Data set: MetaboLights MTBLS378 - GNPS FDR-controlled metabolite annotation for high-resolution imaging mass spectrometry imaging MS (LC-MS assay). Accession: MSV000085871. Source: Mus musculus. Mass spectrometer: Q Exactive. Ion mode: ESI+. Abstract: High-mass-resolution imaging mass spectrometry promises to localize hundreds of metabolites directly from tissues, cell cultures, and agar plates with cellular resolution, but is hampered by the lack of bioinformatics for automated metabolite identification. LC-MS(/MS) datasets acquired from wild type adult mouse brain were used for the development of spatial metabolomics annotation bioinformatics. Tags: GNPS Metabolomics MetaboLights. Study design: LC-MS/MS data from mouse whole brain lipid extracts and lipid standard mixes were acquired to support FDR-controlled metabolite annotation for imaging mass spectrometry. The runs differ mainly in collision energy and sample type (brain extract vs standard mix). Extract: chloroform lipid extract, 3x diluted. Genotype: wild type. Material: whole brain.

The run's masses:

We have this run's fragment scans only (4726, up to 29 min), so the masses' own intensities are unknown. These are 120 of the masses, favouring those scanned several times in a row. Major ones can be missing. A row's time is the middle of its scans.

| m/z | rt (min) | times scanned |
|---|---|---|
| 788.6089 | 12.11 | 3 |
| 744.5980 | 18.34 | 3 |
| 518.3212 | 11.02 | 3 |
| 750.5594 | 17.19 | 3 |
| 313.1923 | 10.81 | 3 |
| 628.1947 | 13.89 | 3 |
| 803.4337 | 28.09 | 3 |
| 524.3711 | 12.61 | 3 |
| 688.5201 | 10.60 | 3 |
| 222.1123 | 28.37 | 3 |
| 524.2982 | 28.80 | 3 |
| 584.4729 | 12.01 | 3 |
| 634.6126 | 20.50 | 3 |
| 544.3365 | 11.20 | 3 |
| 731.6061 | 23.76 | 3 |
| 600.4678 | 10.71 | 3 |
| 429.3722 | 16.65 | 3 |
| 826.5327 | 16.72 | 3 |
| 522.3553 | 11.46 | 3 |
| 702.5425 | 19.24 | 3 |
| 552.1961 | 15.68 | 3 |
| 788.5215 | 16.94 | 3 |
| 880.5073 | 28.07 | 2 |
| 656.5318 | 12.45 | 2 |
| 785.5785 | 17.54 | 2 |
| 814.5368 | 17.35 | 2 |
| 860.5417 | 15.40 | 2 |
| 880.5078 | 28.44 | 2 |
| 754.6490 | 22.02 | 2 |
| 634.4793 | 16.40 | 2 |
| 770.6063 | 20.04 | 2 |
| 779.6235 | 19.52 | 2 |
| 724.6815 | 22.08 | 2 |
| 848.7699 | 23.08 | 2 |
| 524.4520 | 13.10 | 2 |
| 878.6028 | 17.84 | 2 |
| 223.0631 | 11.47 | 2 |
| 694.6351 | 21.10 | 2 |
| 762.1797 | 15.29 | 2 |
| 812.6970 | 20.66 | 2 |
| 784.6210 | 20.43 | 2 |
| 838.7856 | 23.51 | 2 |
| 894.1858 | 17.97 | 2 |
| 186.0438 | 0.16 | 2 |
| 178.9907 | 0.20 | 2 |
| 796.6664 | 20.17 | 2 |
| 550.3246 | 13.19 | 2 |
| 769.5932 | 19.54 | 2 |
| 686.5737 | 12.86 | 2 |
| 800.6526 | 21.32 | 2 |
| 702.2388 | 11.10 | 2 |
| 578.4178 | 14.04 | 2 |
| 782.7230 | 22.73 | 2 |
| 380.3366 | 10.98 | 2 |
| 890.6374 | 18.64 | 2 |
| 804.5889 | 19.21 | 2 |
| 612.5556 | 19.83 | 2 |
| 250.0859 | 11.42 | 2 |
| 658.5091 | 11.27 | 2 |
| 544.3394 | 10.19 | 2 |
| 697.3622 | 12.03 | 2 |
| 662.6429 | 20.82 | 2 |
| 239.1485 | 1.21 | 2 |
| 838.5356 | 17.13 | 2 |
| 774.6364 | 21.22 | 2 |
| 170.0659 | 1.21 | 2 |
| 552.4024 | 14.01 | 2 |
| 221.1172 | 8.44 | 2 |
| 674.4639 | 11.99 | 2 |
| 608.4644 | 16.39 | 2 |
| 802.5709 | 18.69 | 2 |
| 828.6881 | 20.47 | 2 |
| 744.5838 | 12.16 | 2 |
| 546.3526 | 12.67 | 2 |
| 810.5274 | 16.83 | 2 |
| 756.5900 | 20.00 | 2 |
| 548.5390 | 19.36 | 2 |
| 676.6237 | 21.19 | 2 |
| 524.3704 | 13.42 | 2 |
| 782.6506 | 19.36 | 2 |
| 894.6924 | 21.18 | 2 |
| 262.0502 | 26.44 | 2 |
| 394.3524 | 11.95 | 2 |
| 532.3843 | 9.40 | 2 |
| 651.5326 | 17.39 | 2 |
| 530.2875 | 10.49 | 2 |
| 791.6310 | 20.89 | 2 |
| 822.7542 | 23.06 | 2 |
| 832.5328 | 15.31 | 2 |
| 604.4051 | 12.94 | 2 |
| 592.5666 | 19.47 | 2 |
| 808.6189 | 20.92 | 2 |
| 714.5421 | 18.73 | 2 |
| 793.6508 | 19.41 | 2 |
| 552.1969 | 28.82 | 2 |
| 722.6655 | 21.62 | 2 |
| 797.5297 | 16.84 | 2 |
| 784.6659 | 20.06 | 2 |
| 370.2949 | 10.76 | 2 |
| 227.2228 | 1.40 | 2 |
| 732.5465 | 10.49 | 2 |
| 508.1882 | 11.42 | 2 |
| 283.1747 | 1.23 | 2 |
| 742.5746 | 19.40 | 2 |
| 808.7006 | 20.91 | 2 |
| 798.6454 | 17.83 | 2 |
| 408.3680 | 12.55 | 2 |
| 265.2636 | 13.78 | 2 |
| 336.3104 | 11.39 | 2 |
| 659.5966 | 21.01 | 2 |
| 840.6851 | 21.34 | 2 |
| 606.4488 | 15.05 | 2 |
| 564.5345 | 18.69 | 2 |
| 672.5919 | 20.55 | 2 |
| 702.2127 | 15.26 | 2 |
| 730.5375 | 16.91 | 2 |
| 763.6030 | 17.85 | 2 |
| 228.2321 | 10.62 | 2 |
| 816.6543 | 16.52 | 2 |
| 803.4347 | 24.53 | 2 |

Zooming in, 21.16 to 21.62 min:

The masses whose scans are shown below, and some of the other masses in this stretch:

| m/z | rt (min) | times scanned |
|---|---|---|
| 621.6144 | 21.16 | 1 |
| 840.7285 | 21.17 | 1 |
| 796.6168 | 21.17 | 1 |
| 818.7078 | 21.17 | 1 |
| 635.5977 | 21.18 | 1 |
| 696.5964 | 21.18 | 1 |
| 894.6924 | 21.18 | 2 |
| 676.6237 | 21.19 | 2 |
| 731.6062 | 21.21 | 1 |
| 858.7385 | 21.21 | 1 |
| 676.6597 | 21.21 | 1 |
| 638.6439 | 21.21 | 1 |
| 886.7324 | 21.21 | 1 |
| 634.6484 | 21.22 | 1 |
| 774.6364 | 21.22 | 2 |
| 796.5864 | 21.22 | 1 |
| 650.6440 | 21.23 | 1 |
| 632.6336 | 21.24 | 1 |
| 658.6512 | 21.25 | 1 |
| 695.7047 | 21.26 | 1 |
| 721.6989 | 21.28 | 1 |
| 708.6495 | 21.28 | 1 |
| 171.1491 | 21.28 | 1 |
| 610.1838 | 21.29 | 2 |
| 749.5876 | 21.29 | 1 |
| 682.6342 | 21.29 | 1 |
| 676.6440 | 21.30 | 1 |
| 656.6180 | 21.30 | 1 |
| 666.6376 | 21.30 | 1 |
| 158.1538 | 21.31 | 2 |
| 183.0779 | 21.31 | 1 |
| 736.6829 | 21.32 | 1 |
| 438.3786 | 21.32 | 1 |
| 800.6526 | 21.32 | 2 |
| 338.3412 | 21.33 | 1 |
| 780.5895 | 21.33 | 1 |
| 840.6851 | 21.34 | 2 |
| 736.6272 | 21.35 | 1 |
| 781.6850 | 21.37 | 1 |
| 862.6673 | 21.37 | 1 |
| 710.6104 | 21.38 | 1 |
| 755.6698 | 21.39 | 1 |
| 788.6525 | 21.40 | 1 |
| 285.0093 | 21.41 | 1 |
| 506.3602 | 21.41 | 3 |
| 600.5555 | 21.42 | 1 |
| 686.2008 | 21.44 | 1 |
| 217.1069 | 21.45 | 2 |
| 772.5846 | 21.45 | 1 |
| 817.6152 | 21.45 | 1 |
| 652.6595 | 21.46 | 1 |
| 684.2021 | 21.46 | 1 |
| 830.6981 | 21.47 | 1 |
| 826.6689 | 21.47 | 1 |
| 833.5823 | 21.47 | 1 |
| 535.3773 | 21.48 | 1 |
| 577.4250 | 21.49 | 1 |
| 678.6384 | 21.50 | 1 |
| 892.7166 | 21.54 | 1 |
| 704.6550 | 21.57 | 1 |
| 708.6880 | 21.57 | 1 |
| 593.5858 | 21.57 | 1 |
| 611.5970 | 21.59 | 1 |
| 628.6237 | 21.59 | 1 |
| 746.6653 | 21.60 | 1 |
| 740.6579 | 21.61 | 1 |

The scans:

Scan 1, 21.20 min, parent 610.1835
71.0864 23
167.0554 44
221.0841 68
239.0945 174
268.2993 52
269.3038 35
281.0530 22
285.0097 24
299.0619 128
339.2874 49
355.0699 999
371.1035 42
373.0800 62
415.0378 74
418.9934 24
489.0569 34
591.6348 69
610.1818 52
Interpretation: Reads as siloxane background ion. (p = 0.95)

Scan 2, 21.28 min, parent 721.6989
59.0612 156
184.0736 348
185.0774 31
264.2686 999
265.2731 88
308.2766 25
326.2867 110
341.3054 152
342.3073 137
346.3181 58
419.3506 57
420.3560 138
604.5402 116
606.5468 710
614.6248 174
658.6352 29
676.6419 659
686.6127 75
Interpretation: Mass differences fit C2H7N to 676.6419. Candidate ion formulas, none certain: C49H89N2O+, score 0.15. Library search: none.

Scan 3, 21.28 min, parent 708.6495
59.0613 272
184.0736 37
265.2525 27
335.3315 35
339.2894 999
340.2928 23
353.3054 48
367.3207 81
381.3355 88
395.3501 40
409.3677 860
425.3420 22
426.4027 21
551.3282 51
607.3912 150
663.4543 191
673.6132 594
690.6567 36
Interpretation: DG 18:1_23:1, C44H82O5, [M+NH4]+; diacylglycerol by its class-specific fragments.
Peak formulas, by exact mass:
  m/z 339.2894 C21H39O3+
  m/z 353.3054 C22H41O3+
  m/z 367.3207 C23H43O3+
  m/z 381.3355 C24H45O3+
  m/z 409.3677 C26H49O3+
  m/z 673.6132 C44H81O4+ (loss of H2O + NH3)

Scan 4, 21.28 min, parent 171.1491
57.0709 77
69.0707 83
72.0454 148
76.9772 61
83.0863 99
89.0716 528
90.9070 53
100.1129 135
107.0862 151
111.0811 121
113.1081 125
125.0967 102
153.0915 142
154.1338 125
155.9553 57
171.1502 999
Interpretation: Ion C9H19N2O+, likely [M+H]+ of C9H18N2O; structure open. (p = 0.93).
Peak formulas, by exact mass:
  m/z 57.0709 C4H9+
  m/z 69.0707 C5H9+
  m/z 83.0863 C6H11+ (loss of C3H8N2O)
  m/z 89.0716 C3H9N2O+ (loss of C6H10)
  m/z 100.1129 C6H14N+ (loss of C3H5NO)
  m/z 107.0862 C8H11+
  m/z 111.0811 C7H11O+ (loss of C2H8N2)
  m/z 113.1081 C6H13N2+ (loss of C3H6O)
  m/z 125.0967 C8H13O+ (loss of CH6N2)
  m/z 171.1502 precursor

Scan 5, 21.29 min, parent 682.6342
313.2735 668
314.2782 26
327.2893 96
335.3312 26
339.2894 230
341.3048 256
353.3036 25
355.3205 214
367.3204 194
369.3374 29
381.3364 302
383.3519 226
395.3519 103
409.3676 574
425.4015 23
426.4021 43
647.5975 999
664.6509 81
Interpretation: [M+NH4]+ of DG 39:1, C42H80O5 (rule-based lipid annotation).
Peak formulas, by exact mass:
  m/z 313.2735 C19H37O3+
  m/z 327.2893 C20H39O3+
  m/z 339.2894 C21H39O3+
  m/z 341.3048 C21H41O3+
  m/z 355.3205 C22H43O3+
  m/z 367.3204 C23H43O3+
  m/z 381.3364 C24H45O3+
  m/z 383.3519 C24H47O3+
  m/z 395.3519 C25H47O3+
  m/z 409.3676 C26H49O3+
  m/z 647.5975 C42H79O4+ (loss of H2O + NH3)

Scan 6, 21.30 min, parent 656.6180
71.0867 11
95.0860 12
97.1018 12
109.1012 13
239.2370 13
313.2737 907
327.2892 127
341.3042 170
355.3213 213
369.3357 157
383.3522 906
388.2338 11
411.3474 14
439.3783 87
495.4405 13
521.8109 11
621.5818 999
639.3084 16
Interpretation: Level 3: DG 16:0_21:0 | C40H78O5 | [M+NH4]+. The spectrum gives chain length, not branching or attachment site.
Peak formulas, by exact mass:
  m/z 313.2737 C19H37O3+
  m/z 327.2892 C20H39O3+
  m/z 341.3042 C21H41O3+
  m/z 355.3213 C22H43O3+
  m/z 369.3357 C23H45O3+
  m/z 383.3522 C24H47O3+
  m/z 621.5818 C40H77O4+ (loss of H2O + NH3)

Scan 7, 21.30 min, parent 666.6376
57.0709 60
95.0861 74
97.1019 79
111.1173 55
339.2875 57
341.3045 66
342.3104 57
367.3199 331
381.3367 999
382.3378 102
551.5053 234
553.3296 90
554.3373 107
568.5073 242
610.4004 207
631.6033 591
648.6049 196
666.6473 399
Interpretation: Ion C42H84NO4+, likely [M+NH4]+ of C42H80O4; structure open. (p = 0.97). Likely class: Glycerolipids.
Peak formulas, by exact mass:
  m/z 95.0861 C7H11+
  m/z 97.1019 C7H13+
  m/z 111.1173 C8H15+
  m/z 341.3045 C21H41O3+
  m/z 367.3199 C23H43O3+
  m/z 381.3367 C24H45O3+
  m/z 551.5053 C35H67O4+
  m/z 631.6033 C42H79O3+ (loss of H2O + NH3)
  m/z 666.6473 precursor

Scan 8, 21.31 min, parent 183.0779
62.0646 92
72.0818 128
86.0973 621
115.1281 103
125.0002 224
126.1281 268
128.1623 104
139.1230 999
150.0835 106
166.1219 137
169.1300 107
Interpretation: Formula: undetermined. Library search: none.

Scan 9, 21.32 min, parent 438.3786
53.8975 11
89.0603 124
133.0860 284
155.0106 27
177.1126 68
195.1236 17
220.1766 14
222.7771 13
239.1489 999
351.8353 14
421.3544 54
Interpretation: Ion C23H52NO6+, likely [M+NH4]+ of C23H48O6; structure open. (p = 0.90). Likely class: Organooxygen compounds.
Peak formulas, by exact mass:
  m/z 239.1489 C10H23O6+
Possible structures for C23H48O6 [M+NH4]+ (probability):
  2-[2-[2-[2-(2-tridecoxyethoxy)ethoxy]ethoxy]ethoxy]ethanol, CCCCCCCCCCCCCOCCOCCOCCOCCOCCO, p=0.15
  CCCCCCCCCCCC(C)OCCOCCOCCOCCOCCO (in silico), p=0.05
  not listed, p=0.80

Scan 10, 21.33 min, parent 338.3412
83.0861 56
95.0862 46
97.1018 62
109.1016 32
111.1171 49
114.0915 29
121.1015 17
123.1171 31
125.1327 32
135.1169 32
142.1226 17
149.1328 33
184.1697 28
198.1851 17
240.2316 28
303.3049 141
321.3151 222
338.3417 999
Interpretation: Ion C22H44NO+, likely [M+H]+ of C22H43NO; structure open. (p = 1.00). Likely class: Fatty Acyls.
Peak formulas, by exact mass:
  m/z 83.0861 C6H11+
  m/z 95.0862 C7H11+
  m/z 97.1018 C7H13+
  m/z 109.1016 C8H13+
  m/z 111.1171 C8H15+
  m/z 114.0915 C6H12NO+
  m/z 121.1015 C9H13+
  m/z 123.1171 C9H15+
  m/z 125.1327 C9H17+
  m/z 135.1169 C10H15+
  m/z 142.1226 C8H16NO+
  m/z 149.1328 C11H17+
  m/z 184.1697 C11H22NO+
  m/z 198.1851 C12H24NO+
  m/z 240.2316 C15H30NO+ (loss of C7H14)
  m/z 303.3049 C22H39+ (loss of H2O + NH3)
  m/z 321.3151 C22H41O+ (loss of NH3)
  m/z 338.3417 precursor

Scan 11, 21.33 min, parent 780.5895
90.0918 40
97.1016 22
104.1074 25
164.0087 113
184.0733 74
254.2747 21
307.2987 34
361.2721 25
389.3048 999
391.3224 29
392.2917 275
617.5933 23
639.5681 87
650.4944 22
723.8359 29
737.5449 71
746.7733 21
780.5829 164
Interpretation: Ion formula C45H83NO7P+; adduct and structure open. (p = 1.00). Likely class: Glycerophospholipids.
Peak formulas, by exact mass:
  m/z 389.3048 C25H41O3+
  m/z 392.2917 C20H43NO4P+
  m/z 737.5449 C43H78O7P+ (loss of C2H5N)
  m/z 780.5829 precursor

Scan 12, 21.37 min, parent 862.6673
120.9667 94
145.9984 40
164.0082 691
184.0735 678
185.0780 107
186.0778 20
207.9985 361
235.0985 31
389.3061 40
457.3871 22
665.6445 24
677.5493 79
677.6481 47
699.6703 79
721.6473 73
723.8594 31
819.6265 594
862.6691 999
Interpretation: Tentative composition C51H93NO7P+. (p = 0.51).
Peak formulas, by exact mass:
  m/z 389.3061 C25H41O3+
  m/z 677.5493 C38H78O7P+
  m/z 699.6703 C50H85N+•
  m/z 819.6265 C49H88O7P+ (loss of C2H5N)
  m/z 862.6691 precursor

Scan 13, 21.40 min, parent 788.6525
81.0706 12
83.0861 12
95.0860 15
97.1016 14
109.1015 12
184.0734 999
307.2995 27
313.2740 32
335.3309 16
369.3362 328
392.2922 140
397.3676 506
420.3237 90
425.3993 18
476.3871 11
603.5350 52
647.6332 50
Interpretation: Ion formula C45H91NO7P+; adduct and structure open. (p = 0.99). Likely class: Glycerophospholipids.
Peak formulas, by exact mass:
  m/z 369.3362 C23H45O3+
  m/z 392.2922 C20H43NO4P+
  m/z 397.3676 C25H49O3+
  m/z 420.3237 C22H47NO4P+
  m/z 647.6332 C43H83O3+

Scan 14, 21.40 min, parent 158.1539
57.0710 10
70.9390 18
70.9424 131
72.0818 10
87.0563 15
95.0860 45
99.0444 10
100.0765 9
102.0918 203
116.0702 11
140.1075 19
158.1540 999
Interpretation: Ion C9H20NO+, likely [M+H]+ of C9H19NO; structure open. This scan alone may not settle the call. (p = 0.78).
Peak formulas, by exact mass:
  m/z 95.0860 C7H11+
  m/z 100.0765 C5H10NO+ (loss of C4H10)
  m/z 102.0918 C5H12NO+ (loss of C4H8)
  m/z 158.1540 precursor
Possible structures for C9H19NO [M+H]+ (probability):
  N-tert-butyl-2,2-dimethylpropanamide, CC(C)(C)NC(=O)C(C)(C)C, p=0.08
  N,N-dibutylformamide, CCCCN(C=O)CCCC, p=0.05
  not listed, p=0.87

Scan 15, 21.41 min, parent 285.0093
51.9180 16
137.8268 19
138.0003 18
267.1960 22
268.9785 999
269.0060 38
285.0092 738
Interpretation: Reads as inorganic or metal-containing ion. (p = 0.65)

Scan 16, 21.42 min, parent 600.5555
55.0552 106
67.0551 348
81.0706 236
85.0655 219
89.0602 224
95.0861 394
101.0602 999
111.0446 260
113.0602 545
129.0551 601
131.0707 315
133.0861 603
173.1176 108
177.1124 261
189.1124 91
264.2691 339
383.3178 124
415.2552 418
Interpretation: Tentative composition C36H74NO5+. (p = 0.74).
Peak formulas, by exact mass:
  m/z 55.0552 C4H7+
  m/z 67.0551 C5H7+
  m/z 81.0706 C6H9+
  m/z 85.0655 C5H9O+
  m/z 95.0861 C7H11+
  m/z 101.0602 C5H9O2+
  m/z 111.0446 C6H7O2+
  m/z 113.0602 C6H9O2+
  m/z 129.0551 C6H9O3+
  m/z 131.0707 C6H11O3+
  m/z 173.1176 C9H17O3+
  m/z 189.1124 C9H17O4+
  m/z 264.2691 C18H34N+

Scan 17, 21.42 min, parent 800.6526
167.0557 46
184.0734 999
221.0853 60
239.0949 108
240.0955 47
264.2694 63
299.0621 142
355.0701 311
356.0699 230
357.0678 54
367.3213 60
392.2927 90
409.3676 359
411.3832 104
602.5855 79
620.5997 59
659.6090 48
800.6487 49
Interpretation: Level 3: PC O-38:2 | C46H90NO7P | [M+H]+.
Peak formulas, by exact mass:
  m/z 264.2694 C18H34N+
  m/z 367.3213 C23H43O3+
  m/z 392.2927 C20H43NO4P+
  m/z 409.3676 C26H49O3+
  m/z 411.3832 C26H51O3+
  m/z 602.5855 C40H76NO2+
  m/z 620.5997 C40H78NO3+
  m/z 659.6090 C40H84O4P+
  m/z 800.6487 precursor

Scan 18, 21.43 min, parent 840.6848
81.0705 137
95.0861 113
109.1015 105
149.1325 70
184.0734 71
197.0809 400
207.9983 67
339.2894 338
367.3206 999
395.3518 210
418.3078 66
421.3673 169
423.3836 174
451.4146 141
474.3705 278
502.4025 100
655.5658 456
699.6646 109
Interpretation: Mass differences fit C2H8NO4P to 699.6646. By mass alone: 149.1325 C11H17+, 109.1015 C8H13+, 95.0861 C7H11+, 81.0705 C6H9+. Formula: undetermined. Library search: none.

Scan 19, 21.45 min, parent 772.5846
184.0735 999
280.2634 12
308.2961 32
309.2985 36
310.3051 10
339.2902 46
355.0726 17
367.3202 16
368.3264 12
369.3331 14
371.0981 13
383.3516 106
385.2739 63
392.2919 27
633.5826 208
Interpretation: Ion formula C43H83NO8P+; adduct and structure open. (p = 0.91). Likely class: Glycerophospholipids.
Peak formulas, by exact mass:
  m/z 339.2902 C21H39O3+
  m/z 383.3516 C24H47O3+
  m/z 385.2739 C25H37O3+
  m/z 633.5826 C41H77O4+

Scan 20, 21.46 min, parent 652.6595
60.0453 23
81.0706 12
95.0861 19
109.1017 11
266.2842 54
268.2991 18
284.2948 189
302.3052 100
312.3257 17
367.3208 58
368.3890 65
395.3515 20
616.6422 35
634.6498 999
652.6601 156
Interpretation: Ion C42H86NO3+, likely [M+H]+ of C42H85NO3; structure open. (p = 0.97). Likely class: Sphingolipids.
Peak formulas, by exact mass:
  m/z 266.2842 C18H36N+
  m/z 284.2948 C18H38NO+
  m/z 302.3052 C18H40NO2+
  m/z 368.3890 C24H50NO+
  m/z 634.6498 C42H84NO2+ (loss of H2O)
  m/z 652.6601 precursor

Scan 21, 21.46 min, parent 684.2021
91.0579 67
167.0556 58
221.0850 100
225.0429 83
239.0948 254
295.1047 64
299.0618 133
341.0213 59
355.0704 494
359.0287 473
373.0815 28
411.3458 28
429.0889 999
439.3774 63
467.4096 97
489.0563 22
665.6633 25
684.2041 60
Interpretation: Reads as siloxane background ion. (p = 0.95)

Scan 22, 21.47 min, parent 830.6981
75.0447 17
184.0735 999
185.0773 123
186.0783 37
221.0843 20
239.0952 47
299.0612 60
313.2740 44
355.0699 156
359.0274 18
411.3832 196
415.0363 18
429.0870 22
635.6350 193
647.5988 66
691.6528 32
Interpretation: Lipid: PC O-40:1 (C48H96NO7P, [M+H]+).
Peak formulas, by exact mass:
  m/z 313.2740 C19H37O3+
  m/z 411.3832 C26H51O3+
  m/z 635.6350 C42H83O3+
  m/z 647.5988 C42H79O4+

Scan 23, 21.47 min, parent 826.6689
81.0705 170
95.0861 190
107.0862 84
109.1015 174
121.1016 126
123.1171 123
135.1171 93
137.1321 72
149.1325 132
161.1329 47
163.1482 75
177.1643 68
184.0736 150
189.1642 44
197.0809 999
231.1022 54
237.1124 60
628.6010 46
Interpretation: Tentative composition C48H93NO7P+. Another ion of the same compound would help confirm this. (p = 0.66).
Peak formulas, by exact mass:
  m/z 81.0705 C6H9+
  m/z 95.0861 C7H11+
  m/z 107.0862 C8H11+
  m/z 109.1015 C8H13+
  m/z 121.1016 C9H13+
  m/z 123.1171 C9H15+
  m/z 135.1171 C10H15+
  m/z 137.1321 C10H17+
  m/z 149.1325 C11H17+
  m/z 161.1329 C12H17+
  m/z 163.1482 C12H19+
  m/z 177.1643 C13H21+
  m/z 189.1642 C14H21+
  m/z 197.0809 C10H13O4+
  m/z 231.1022 C14H15O3+
  m/z 237.1124 C13H17O4+
  m/z 628.6010 C42H78NO2+

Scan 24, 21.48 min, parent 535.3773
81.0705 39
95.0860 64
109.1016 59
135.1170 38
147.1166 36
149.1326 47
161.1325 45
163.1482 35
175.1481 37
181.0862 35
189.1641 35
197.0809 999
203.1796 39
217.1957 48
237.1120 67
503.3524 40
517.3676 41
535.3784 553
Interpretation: Tentative composition C35H51O4+. (p = 0.69).
Peak formulas, by exact mass:
  m/z 95.0860 C7H11+
  m/z 109.1016 C8H13+
  m/z 149.1326 C11H17+
  m/z 161.1325 C12H17+
  m/z 197.0809 C10H13O4+
  m/z 217.1957 C16H25+
  m/z 237.1120 C13H17O4+
  m/z 517.3676 C35H49O3+ (loss of H2O)
  m/z 535.3784 precursor

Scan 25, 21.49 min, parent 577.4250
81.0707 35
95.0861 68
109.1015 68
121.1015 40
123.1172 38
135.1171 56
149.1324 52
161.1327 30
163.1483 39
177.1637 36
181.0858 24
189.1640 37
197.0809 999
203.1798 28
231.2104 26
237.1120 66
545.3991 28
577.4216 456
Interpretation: Ion formula C38H57O4+; adduct and structure open. (p = 0.96). Likely class: Prenol lipids.
Peak formulas, by exact mass:
  m/z 95.0861 C7H11+
  m/z 109.1015 C8H13+
  m/z 135.1171 C10H15+
  m/z 149.1324 C11H17+
  m/z 197.0809 C10H13O4+
  m/z 237.1120 C13H17O4+
  m/z 577.4216 precursor

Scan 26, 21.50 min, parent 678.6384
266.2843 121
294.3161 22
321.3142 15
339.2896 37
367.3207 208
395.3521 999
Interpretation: Ion formula C43H84NO4+; adduct and structure open. (p = 1.00). Likely class: Glycerolipids.
Peak formulas, by exact mass:
  m/z 266.2843 C18H36N+
  m/z 367.3207 C23H43O3+
  m/z 395.3521 C25H47O3+

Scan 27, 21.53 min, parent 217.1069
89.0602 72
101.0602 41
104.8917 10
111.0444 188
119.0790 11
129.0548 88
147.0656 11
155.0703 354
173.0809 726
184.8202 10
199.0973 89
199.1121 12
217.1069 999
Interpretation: [M+H]+ of C10H16O5; best candidate, uncertain: Lactone G (AA-DEG), O=C1CCCCC(=O)OCCOCCO1. This scan alone may not settle the call. (p = 0.58).
Peak formulas, by exact mass:
  m/z 89.0602 C4H9O2+
  m/z 101.0602 C5H9O2+
  m/z 111.0444 C6H7O2+
  m/z 129.0548 C6H9O3+ (loss of C4H8O2)
  m/z 155.0703 C8H11O3+ (loss of C2H6O2)
  m/z 173.0809 C8H13O4+ (loss of C2H4O)
  m/z 199.0973 C10H15O4+ (loss of H2O)
  m/z 217.1069 precursor
Possible structures for C10H16O5 [M+H]+ (probability):
  Lactone G (AA-DEG), O=C1CCCCC(=O)OCCOCCO1, p=0.58
  not listed, p=0.42

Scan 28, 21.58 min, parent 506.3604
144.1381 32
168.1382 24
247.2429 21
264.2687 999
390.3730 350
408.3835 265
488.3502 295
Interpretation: Likely the lipid CerP 26:1;O2 (C26H52NO6P, [M+H]+). (p = 0.80).
Peak formulas, by exact mass:
  m/z 264.2687 C18H34N+
  m/z 408.3835 C26H50NO2+ (loss of H3PO4)
  m/z 488.3502 C26H51NO5P+ (loss of H2O)

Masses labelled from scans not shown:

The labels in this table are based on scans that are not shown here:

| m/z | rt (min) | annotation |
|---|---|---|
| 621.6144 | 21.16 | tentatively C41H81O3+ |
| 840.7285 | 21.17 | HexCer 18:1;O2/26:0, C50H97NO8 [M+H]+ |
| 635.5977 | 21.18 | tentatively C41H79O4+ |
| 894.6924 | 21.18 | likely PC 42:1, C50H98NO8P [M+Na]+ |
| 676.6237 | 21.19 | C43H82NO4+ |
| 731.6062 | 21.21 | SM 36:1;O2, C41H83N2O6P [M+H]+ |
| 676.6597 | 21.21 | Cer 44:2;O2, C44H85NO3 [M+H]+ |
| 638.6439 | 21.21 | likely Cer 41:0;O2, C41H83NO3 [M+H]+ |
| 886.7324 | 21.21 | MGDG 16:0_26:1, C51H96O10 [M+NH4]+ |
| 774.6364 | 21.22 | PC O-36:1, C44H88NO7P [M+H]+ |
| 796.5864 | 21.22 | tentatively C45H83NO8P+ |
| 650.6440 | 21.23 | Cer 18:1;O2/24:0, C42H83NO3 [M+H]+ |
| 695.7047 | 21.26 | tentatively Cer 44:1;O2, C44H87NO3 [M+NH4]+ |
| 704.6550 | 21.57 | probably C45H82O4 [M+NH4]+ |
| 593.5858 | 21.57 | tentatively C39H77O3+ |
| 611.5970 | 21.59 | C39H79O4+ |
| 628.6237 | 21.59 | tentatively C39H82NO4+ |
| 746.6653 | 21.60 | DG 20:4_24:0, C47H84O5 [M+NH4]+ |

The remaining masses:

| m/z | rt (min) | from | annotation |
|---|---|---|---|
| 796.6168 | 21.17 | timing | probably [M+Na]+ of the molecule that gives 774.6364 (PC O-36:1) |
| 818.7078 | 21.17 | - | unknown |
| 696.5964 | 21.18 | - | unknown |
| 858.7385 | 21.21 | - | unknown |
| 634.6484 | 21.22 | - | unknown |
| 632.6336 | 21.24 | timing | probably [M+H-H2O]+ of the molecule that gives 650.6440 (Cer 18:1;O2/24:0) |
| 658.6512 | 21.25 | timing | probably [M+H-H2O]+ of the molecule that gives 676.6597 (Cer 44:2;O2) |
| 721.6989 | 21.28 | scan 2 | unknown |
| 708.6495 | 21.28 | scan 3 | DG 18:1_23:1, C44H82O5 [M+NH4]+ |
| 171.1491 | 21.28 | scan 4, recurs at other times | probably C9H18N2O [M+H]+ (perhaps background, or a peak's tail) |
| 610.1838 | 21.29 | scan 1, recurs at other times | probably a siloxane background ion (perhaps background, or a peak's tail) |
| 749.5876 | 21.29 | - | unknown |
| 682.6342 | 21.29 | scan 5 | DG 39:1, C42H80O5 [M+NH4]+ |
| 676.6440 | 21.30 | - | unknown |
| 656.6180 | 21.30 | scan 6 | DG 16:0_21:0, C40H78O5 [M+NH4]+ |
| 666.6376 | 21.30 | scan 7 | probably C42H80O4 [M+NH4]+ |
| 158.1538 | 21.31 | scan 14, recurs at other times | probably C9H19NO [M+H]+ (perhaps background, or a peak's tail) |
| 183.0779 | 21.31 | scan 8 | unknown |
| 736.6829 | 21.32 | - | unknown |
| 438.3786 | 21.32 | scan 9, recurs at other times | probably C23H48O6 [M+NH4]+ (perhaps background, or a peak's tail) |
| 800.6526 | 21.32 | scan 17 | PC O-38:2, C46H90NO7P [M+H]+ |
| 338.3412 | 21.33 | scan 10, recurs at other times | probably C22H43NO [M+H]+ (perhaps background, or a peak's tail) |
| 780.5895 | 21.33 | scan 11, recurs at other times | C45H83NO7P+ (perhaps background, or a peak's tail) |
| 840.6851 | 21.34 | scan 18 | unknown |
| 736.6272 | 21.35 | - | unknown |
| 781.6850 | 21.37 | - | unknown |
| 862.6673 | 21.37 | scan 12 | tentatively C51H93NO7P+ |
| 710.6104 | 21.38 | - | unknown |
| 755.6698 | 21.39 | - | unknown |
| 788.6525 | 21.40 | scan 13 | C45H91NO7P+ |
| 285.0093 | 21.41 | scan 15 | probably an inorganic or metal-containing ion |
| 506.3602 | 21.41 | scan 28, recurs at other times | likely CerP 26:1;O2, C26H52NO6P [M+H]+, often an added standard (perhaps background, or a peak's tail) |
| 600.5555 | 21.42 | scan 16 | tentatively C36H74NO5+ |
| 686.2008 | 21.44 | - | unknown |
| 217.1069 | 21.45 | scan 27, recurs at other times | tentatively Lactone G (AA-DEG), C10H16O5 [M+H]+, usually a lab contaminant (perhaps background, or a peak's tail) |
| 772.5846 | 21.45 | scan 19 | C43H83NO8P+ |
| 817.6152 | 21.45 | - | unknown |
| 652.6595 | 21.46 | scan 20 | probably C42H85NO3 [M+H]+ |
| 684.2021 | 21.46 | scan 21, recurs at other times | probably a siloxane background ion (perhaps background, or a peak's tail) |
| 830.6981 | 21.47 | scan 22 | PC O-40:1, C48H96NO7P [M+H]+ |
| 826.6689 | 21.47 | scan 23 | tentatively C48H93NO7P+ |
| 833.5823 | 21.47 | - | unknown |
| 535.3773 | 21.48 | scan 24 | tentatively C35H51O4+ |
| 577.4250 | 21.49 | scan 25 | C38H57O4+ |
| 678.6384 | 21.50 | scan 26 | C43H84NO4+ |
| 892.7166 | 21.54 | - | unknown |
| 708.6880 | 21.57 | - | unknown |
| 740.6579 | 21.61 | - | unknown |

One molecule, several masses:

- At 21.21 min, 2 masses probably come from one molecule, Cer 44:2;O2 (C44H85NO3): 676.6597 [M+H]+ and 658.6512 [M+H-H2O]+.
- At 21.22 min, 2 masses probably come from one molecule, PC O-36:1 (C44H88NO7P): 774.6364 [M+H]+ and 796.6168 [M+Na]+.
- At 21.23 min, 2 masses probably come from one molecule, Cer 18:1;O2/24:0 (C42H83NO3): 650.6440 [M+H]+ and 632.6336 [M+H-H2O]+.